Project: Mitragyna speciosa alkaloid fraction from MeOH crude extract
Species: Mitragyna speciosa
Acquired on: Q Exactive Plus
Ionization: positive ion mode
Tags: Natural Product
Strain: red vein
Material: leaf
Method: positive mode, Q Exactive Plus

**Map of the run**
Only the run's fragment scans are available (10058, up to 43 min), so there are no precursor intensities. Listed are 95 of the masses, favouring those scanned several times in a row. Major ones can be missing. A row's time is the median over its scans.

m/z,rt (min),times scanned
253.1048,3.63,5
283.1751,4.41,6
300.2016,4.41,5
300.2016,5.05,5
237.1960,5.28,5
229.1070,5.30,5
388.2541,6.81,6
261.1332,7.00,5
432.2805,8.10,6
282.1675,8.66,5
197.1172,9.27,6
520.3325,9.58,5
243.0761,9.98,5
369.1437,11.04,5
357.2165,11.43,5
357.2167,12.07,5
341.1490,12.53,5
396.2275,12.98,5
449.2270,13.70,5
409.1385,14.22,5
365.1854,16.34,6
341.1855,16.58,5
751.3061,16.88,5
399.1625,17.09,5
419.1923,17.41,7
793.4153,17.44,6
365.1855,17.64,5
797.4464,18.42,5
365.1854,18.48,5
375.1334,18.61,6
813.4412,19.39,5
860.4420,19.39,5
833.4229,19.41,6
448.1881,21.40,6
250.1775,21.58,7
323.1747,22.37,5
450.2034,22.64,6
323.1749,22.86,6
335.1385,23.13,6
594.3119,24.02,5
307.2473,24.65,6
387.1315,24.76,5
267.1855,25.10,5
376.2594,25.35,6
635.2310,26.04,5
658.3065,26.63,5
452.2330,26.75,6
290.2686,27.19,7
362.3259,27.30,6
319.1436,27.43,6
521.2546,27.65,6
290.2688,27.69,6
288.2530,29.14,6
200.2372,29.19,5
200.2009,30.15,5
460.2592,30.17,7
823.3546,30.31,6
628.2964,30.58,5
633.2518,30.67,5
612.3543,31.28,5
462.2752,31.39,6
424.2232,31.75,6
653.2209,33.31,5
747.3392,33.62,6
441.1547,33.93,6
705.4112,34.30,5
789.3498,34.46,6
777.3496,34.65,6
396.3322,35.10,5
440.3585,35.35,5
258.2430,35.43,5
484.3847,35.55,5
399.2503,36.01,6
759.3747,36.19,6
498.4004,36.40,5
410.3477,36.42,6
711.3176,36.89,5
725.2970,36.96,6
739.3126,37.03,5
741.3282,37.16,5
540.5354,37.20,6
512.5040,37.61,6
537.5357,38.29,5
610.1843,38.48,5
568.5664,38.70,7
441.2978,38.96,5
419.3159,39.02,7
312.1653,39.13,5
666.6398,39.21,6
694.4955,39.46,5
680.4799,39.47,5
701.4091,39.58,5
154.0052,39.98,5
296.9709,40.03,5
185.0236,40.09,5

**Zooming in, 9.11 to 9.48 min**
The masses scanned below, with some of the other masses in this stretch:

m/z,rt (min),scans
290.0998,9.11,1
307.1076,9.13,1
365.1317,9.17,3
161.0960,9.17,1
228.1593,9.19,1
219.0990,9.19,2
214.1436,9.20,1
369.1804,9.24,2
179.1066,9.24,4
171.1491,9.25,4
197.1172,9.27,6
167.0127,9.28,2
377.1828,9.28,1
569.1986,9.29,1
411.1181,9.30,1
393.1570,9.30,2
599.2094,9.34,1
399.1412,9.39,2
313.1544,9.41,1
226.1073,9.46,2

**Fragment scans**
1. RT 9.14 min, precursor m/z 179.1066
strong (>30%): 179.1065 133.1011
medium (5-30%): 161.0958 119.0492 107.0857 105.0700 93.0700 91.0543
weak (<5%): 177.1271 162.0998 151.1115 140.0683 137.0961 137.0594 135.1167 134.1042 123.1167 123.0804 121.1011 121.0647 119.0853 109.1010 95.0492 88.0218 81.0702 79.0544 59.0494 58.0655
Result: The ion is C11H15O2+. Possibly formed in the source. Confidence 1.00.
Fragment ions:
  179.1065: C11H15O2+ (precursor)
  161.0958: C11H13O+
  151.1115: C10H15O+
  137.0961: C9H13O+
  137.0594: C8H9O2+
  135.1167: C10H15+
  133.1011: C10H13+
  123.1167: C9H15+
  123.0804: C8H11O+
  121.1011: C9H13+
  121.0647: C8H9O+
  119.0853: C9H11+
  119.0492: C8H7O+
  109.1010: C8H13+
  107.0857: C8H11+
  105.0700: C8H9+
  95.0492: C6H7O+
  93.0700: C7H9+
  91.0543: C7H7+
  81.0702: C6H9+
  79.0544: C6H7+
  59.0494: C3H7O+

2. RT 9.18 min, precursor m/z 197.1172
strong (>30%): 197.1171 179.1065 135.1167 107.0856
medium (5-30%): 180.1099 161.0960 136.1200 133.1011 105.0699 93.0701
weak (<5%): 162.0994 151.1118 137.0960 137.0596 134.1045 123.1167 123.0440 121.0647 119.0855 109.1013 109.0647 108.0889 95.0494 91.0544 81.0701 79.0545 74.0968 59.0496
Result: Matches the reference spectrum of Loliolide. Formula C11H16O3, ion [M+H]+, structure C12=CC(=O)OC1(C)CC(O)CC2(C)C. Compound class: Organoheterocyclic compounds / Benzofurans.
Fragment ions:
  197.1171: C11H17O3+ (precursor)
  179.1065: C11H15O2+
  161.0960: C11H13O+
  151.1118: C10H15O+
  137.0960: C9H13O+
  137.0596: C8H9O2+
  135.1167: C10H15+
  133.1011: C10H13+
  123.1167: C9H15+
  123.0440: C7H7O2+
  121.0647: C8H9O+
  119.0855: C9H11+
  109.1013: C8H13+
  109.0647: C7H9O+
  107.0856: C8H11+
  105.0699: C8H9+
  95.0494: C6H7O+
  93.0701: C7H9+
  91.0544: C7H7+
  81.0701: C6H9+
  79.0545: C6H7+

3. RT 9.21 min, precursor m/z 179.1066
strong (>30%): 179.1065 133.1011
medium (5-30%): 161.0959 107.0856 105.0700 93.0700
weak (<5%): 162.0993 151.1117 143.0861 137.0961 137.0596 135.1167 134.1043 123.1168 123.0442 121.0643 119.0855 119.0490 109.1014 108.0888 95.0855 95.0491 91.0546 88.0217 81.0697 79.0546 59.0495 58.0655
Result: The ion is C11H15O2+. Possibly formed in the source. Confidence 1.00.
Fragment ions:
  179.1065: C11H15O2+ (precursor)
  161.0959: C11H13O+
  151.1117: C10H15O+
  137.0961: C9H13O+
  137.0596: C8H9O2+
  135.1167: C10H15+
  133.1011: C10H13+
  123.1168: C9H15+
  123.0442: C7H7O2+
  121.0643: C8H9O+
  119.0855: C9H11+
  119.0490: C8H7O+
  109.1014: C8H13+
  107.0856: C8H11+
  105.0700: C8H9+
  93.0700: C7H9+
  91.0546: C7H7+
  79.0546: C6H7+
  59.0495: C3H7O+

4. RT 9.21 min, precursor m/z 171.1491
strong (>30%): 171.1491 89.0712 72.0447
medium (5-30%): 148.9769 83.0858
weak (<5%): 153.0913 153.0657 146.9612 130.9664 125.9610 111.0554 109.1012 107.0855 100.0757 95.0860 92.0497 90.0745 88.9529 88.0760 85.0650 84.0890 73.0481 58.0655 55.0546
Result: C9H19N2O+; most likely C9H18N2O as [M+H]+. No structure assigned. Confidence 0.89.
Candidates for C9H18N2O [M+H]+, with the chance of each:
  3-Cyclohexyl-1,1-dimethylurea, CN(C)C(=O)NC1CCCCC1, p=14%
  none of these, p=86%
Fragment ions:
  171.1491: C9H19N2O+ (precursor)
  89.0712: C3H9N2O+
  83.0858: C6H11+
  72.0447: C3H6NO+
  55.0546: C4H7+

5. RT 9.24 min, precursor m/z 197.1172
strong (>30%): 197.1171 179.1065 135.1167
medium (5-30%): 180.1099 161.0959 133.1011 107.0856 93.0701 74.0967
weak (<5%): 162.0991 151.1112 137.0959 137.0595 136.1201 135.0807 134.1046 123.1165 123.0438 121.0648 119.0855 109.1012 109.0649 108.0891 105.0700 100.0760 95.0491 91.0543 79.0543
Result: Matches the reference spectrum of Loliolide. Formula C11H16O3, ion [M+H]+, structure CC1(C)CC(O)CC2(C)OC(=O)C=C12. Compound class: Organoheterocyclic compounds / Benzofurans.
Fragment ions:
  197.1171: C11H17O3+ (precursor)
  179.1065: C11H15O2+
  161.0959: C11H13O+
  151.1112: C10H15O+
  137.0959: C9H13O+
  137.0595: C8H9O2+
  135.1167: C10H15+
  135.0807: C9H11O+
  133.1011: C10H13+
  123.1165: C9H15+
  123.0438: C7H7O2+
  121.0648: C8H9O+
  119.0855: C9H11+
  109.1012: C8H13+
  109.0649: C7H9O+
  107.0856: C8H11+
  105.0700: C8H9+
  95.0491: C6H7O+
  93.0701: C7H9+
  91.0543: C7H7+
  79.0543: C6H7+

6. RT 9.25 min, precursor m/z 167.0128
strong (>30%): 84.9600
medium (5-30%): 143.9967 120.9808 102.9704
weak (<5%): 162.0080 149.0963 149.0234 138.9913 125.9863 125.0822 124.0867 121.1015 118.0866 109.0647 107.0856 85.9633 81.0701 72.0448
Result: Likely inorganic or metal-containing ion. Confidence 0.80.

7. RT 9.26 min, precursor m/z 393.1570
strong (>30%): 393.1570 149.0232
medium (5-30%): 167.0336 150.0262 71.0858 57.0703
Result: Likely Yohimbine, COC(=O)C1C(O)CCC2CN3CCc4c([nH]c5ccccc45)C3CC21 (C21H26N2O3, [M+K]+). This ion alone may not settle the call. Confidence 0.77.
Fragment ions:
  393.1570: C21H26KN2O3+ (precursor)
  149.0232: C8H5O3+
  71.0858: C5H11+
  57.0703: C4H9+

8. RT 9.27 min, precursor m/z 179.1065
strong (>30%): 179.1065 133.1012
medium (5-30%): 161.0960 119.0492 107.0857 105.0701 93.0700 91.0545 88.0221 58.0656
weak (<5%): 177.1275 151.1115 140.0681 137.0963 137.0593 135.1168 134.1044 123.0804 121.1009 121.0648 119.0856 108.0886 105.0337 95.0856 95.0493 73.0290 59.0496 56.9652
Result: C11H15O2+; most likely C11H14O2 as [M+H]+. No structure assigned. Confidence 0.90.
Fragment ions:
  179.1065: C11H15O2+ (precursor)
  161.0960: C11H13O+
  151.1115: C10H15O+
  137.0963: C9H13O+
  137.0593: C8H9O2+
  135.1168: C10H15+
  133.1012: C10H13+
  123.0804: C8H11O+
  121.1009: C9H13+
  121.0648: C8H9O+
  119.0856: C9H11+
  119.0492: C8H7O+
  107.0857: C8H11+
  105.0701: C8H9+
  105.0337: C7H5O+
  95.0856: C7H11+
  95.0493: C6H7O+
  93.0700: C7H9+
  91.0545: C7H7+
  73.0290: C3H5O2+
  59.0496: C3H7O+

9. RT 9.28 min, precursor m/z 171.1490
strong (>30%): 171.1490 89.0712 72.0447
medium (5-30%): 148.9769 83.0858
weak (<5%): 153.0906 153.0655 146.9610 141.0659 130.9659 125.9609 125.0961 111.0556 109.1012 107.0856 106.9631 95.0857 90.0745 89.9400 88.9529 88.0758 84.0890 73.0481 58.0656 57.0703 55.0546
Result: C9H19N2O+; most likely C9H18N2O as [M+H]+. No structure assigned. Confidence 0.89.
Candidates for C9H18N2O [M+H]+, with the chance of each:
  3-Cyclohexyl-1,1-dimethylurea, CN(C)C(=O)NC1CCCCC1, p=14%
  none of these, p=86%
Fragment ions:
  171.1490: C9H19N2O+ (precursor)
  89.0712: C3H9N2O+
  83.0858: C6H11+
  72.0447: C3H6NO+
  55.0546: C4H7+

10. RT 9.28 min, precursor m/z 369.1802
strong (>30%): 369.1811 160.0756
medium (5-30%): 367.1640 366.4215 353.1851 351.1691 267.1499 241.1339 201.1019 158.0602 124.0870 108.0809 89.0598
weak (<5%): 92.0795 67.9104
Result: C21H25N2O4+; most likely C21H24N2O4 as [M+H]+. No structure assigned. Confidence 0.92.
Candidates for C21H24N2O4 [M+H]+, with the chance of each:
  18,19-dehydrocorynoxinic acid B, C=CC1CN2CCC3(C(=O)Nc4ccccc43)C2CC1C(=COC)C(=O)O, p=43%
  Mitraphylline, COC(=O)C1=COC(C)C2CN3CCC4(C(=O)Nc5ccccc54)C3CC12, p=11%
  CC=C1CN2CCC3(O)C(=Nc4ccccc43)C2CC1C(=CO)C(=O)OC, p=7%
  C=CC1CN2CCC3(C(O)=Nc4ccccc43)C2CC1C(=CO)C(=O)OC (in silico), p=4%
  none of these, p=35%
Fragment ions:
  369.1811: C21H25N2O4+ (precursor)
  351.1691: C21H23N2O3+
  267.1499: C17H19N2O+
  241.1339: C15H17N2O+
  201.1019: C12H13N2O+
  160.0756: C10H10NO+
  158.0602: C10H8NO+
  108.0809: C7H10N+

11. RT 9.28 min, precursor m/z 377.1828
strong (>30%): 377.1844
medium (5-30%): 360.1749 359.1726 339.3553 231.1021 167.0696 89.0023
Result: Appears at about the same time as scan 7, and together they fit one molecule, C21H26N2O3, as [M+K]+ there and [M+Na]+ here. Likely Yohimbine, COC(=O)C1C(O)CCC2CN3CCc4c([nH]c5ccccc45)C3CC21 (C21H26N2O3, [M+Na]+). This ion alone may not settle the call. Confidence 0.81.
Fragment ions:
  377.1844: C21H26N2NaO3+ (precursor)
  359.1726: C21H24N2NaO2+
  231.1021: C14H15O3+
  167.0696: C9H11O3+

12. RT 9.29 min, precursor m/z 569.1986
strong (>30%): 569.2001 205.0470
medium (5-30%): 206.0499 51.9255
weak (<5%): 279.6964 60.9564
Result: Ion formula probably C28H34NaO11+. Confidence 0.78.
Fragment ions:
  569.2001: C28H34NaO11+ (precursor)
  205.0470: C9H10NaO4+

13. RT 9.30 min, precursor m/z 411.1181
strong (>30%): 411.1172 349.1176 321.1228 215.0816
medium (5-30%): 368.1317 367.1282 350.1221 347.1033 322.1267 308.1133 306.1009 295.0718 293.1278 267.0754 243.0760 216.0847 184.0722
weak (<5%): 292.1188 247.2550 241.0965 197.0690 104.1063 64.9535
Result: Ion formula probably C21H19N2O7+. Confidence 0.68.
Candidates for C21H18N2O7 [M+H]+, with the chance of each:
  COc1ccc2nc3c(cc2c1)C(O)n1c-3cc2c(c1=O)COC(=O)C2(O)CCO (in silico), p=11%
  CCC(O)(C(=O)O)c1cc2n(c(=O)c1CO)Cc1cc3cc4c(cc3nc1-2)OCO4, p=7%
  Cc1c(O)ccc(C(=O)O)c1OCC(=O)Nc1cccc(NC(=O)c2ccco2)c1 (in silico), p=3%
  none of these, p=79%
Fragment ions:
  411.1172: C21H19N2O7+ (precursor)
  367.1282: C20H19N2O5+
  349.1176: C20H17N2O4+
  347.1033: C20H15N2O4+
  321.1228: C19H17N2O3+
  306.1009: C18H14N2O3+•
  295.0718: C16H11N2O4+
  293.1278: C18H17N2O2+
  267.0754: C15H11N2O3+
  243.0760: C13H11N2O3+
  241.0965: C14H13N2O2+
  215.0816: C12H11N2O2+

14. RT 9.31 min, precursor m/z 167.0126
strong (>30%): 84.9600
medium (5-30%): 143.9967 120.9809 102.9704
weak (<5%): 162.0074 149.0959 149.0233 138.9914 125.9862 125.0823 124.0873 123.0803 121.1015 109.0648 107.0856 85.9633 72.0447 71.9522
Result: Likely inorganic or metal-containing ion. Confidence 0.80.

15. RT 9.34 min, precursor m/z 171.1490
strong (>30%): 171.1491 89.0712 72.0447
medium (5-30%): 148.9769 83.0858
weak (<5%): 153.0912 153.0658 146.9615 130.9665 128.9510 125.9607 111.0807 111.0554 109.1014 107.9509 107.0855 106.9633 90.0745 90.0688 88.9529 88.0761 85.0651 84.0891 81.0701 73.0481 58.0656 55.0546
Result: C9H19N2O+; most likely C9H18N2O as [M+H]+. No structure assigned. Confidence 0.89.
Candidates for C9H18N2O [M+H]+, with the chance of each:
  3-Cyclohexyl-1,1-dimethylurea, CN(C)C(=O)NC1CCCCC1, p=14%
  none of these, p=86%
Fragment ions:
  171.1491: C9H19N2O+ (precursor)
  89.0712: C3H9N2O+
  83.0858: C6H11+
  72.0447: C3H6NO+
  55.0546: C4H7+

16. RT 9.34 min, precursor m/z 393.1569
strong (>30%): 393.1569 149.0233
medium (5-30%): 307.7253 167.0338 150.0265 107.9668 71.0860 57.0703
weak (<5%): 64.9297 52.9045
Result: Likely Yohimbine, COC(=O)C1C(O)CCC2CN3CCc4c([nH]c5ccccc45)C3CC21 (C21H26N2O3, [M+K]+). This ion alone may not settle the call. Confidence 0.76.
Fragment ions:
  393.1569: C21H26KN2O3+ (precursor)
  149.0233: C8H5O3+
  71.0860: C5H11+
  57.0703: C4H9+

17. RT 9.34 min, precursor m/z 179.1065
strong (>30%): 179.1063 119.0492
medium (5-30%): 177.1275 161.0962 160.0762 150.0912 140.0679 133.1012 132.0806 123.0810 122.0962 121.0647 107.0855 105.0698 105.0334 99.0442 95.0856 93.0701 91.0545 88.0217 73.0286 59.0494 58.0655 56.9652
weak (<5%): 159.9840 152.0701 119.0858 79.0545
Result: C11H15O2+; most likely C11H14O2 as [M+H]+. No structure assigned. Confidence 0.91.
Fragment ions:
  179.1063: C11H15O2+ (precursor)
  161.0962: C11H13O+
  133.1012: C10H13+
  123.0810: C8H11O+
  121.0647: C8H9O+
  119.0858: C9H11+
  119.0492: C8H7O+
  107.0855: C8H11+
  105.0698: C8H9+
  105.0334: C7H5O+
  99.0442: C5H7O2+
  95.0856: C7H11+
  93.0701: C7H9+
  91.0545: C7H7+
  79.0545: C6H7+
  73.0286: C3H5O2+
  59.0494: C3H7O+

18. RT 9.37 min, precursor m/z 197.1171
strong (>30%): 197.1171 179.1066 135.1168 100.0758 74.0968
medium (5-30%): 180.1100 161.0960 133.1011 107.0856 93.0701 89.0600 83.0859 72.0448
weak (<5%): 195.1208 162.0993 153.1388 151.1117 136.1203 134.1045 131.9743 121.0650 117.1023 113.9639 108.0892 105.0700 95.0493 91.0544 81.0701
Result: The ion is C11H17O3+. Confidence 1.00.
Fragment ions:
  197.1171: C11H17O3+ (precursor)
  179.1066: C11H15O2+
  161.0960: C11H13O+
  135.1168: C10H15+
  133.1011: C10H13+
  107.0856: C8H11+
  93.0701: C7H9+
  83.0859: C6H11+

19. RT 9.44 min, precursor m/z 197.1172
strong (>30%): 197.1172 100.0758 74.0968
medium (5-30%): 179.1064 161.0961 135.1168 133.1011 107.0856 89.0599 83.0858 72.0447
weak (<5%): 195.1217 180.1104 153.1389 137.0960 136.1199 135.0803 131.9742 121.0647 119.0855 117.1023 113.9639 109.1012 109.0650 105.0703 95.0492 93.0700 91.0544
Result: The ion is C11H17O3+. Some main peaks are unassigned, so the spectrum may be mixed.

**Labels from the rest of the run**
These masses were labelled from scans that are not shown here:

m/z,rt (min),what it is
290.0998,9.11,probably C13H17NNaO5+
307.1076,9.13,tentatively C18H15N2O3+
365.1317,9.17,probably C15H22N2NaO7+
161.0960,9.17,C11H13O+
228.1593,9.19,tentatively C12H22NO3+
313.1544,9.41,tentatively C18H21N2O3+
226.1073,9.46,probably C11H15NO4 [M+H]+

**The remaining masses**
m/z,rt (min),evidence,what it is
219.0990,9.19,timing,probably [M+Na]+ of the molecule that gives 197.1172 (putatively Loliolide)
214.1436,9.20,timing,probably [M+NH4]+ of the molecule that gives 197.1172 (putatively Loliolide)
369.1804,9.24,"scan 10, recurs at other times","probably C21H24N2O4 [M+H]+ (perhaps background, or a peak's tail)"
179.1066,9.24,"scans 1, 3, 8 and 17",probably C11H14O2 [M+H]+
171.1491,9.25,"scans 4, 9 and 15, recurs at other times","probably C9H18N2O [M+H]+ (perhaps background, or a peak's tail)"
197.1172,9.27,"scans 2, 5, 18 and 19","putatively Loliolide, C11H16O3 [M+H]+"
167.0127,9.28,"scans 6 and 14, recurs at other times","probably an inorganic or metal-containing ion (perhaps background, or a peak's tail)"
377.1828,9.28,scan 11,"likely Yohimbine, C21H26N2O3 [M+Na]+"
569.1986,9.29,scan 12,tentatively C28H34NaO11+
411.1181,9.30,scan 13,tentatively C21H19N2O7+
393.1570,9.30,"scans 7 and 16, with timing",probably [M+K]+ of the molecule that gives 377.1828 (likely Yohimbine)
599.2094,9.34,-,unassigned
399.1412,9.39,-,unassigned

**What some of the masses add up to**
- At 9.27 min, 3 masses probably come from one molecule, putatively Loliolide (C11H16O3): 197.1172 [M+H]+, 219.0990 [M+Na]+ and 214.1436 [M+NH4]+.
- At 9.28 min, 2 masses probably come from one molecule, likely Yohimbine (C21H26N2O3): 377.1828 [M+Na]+ and 393.1570 [M+K]+.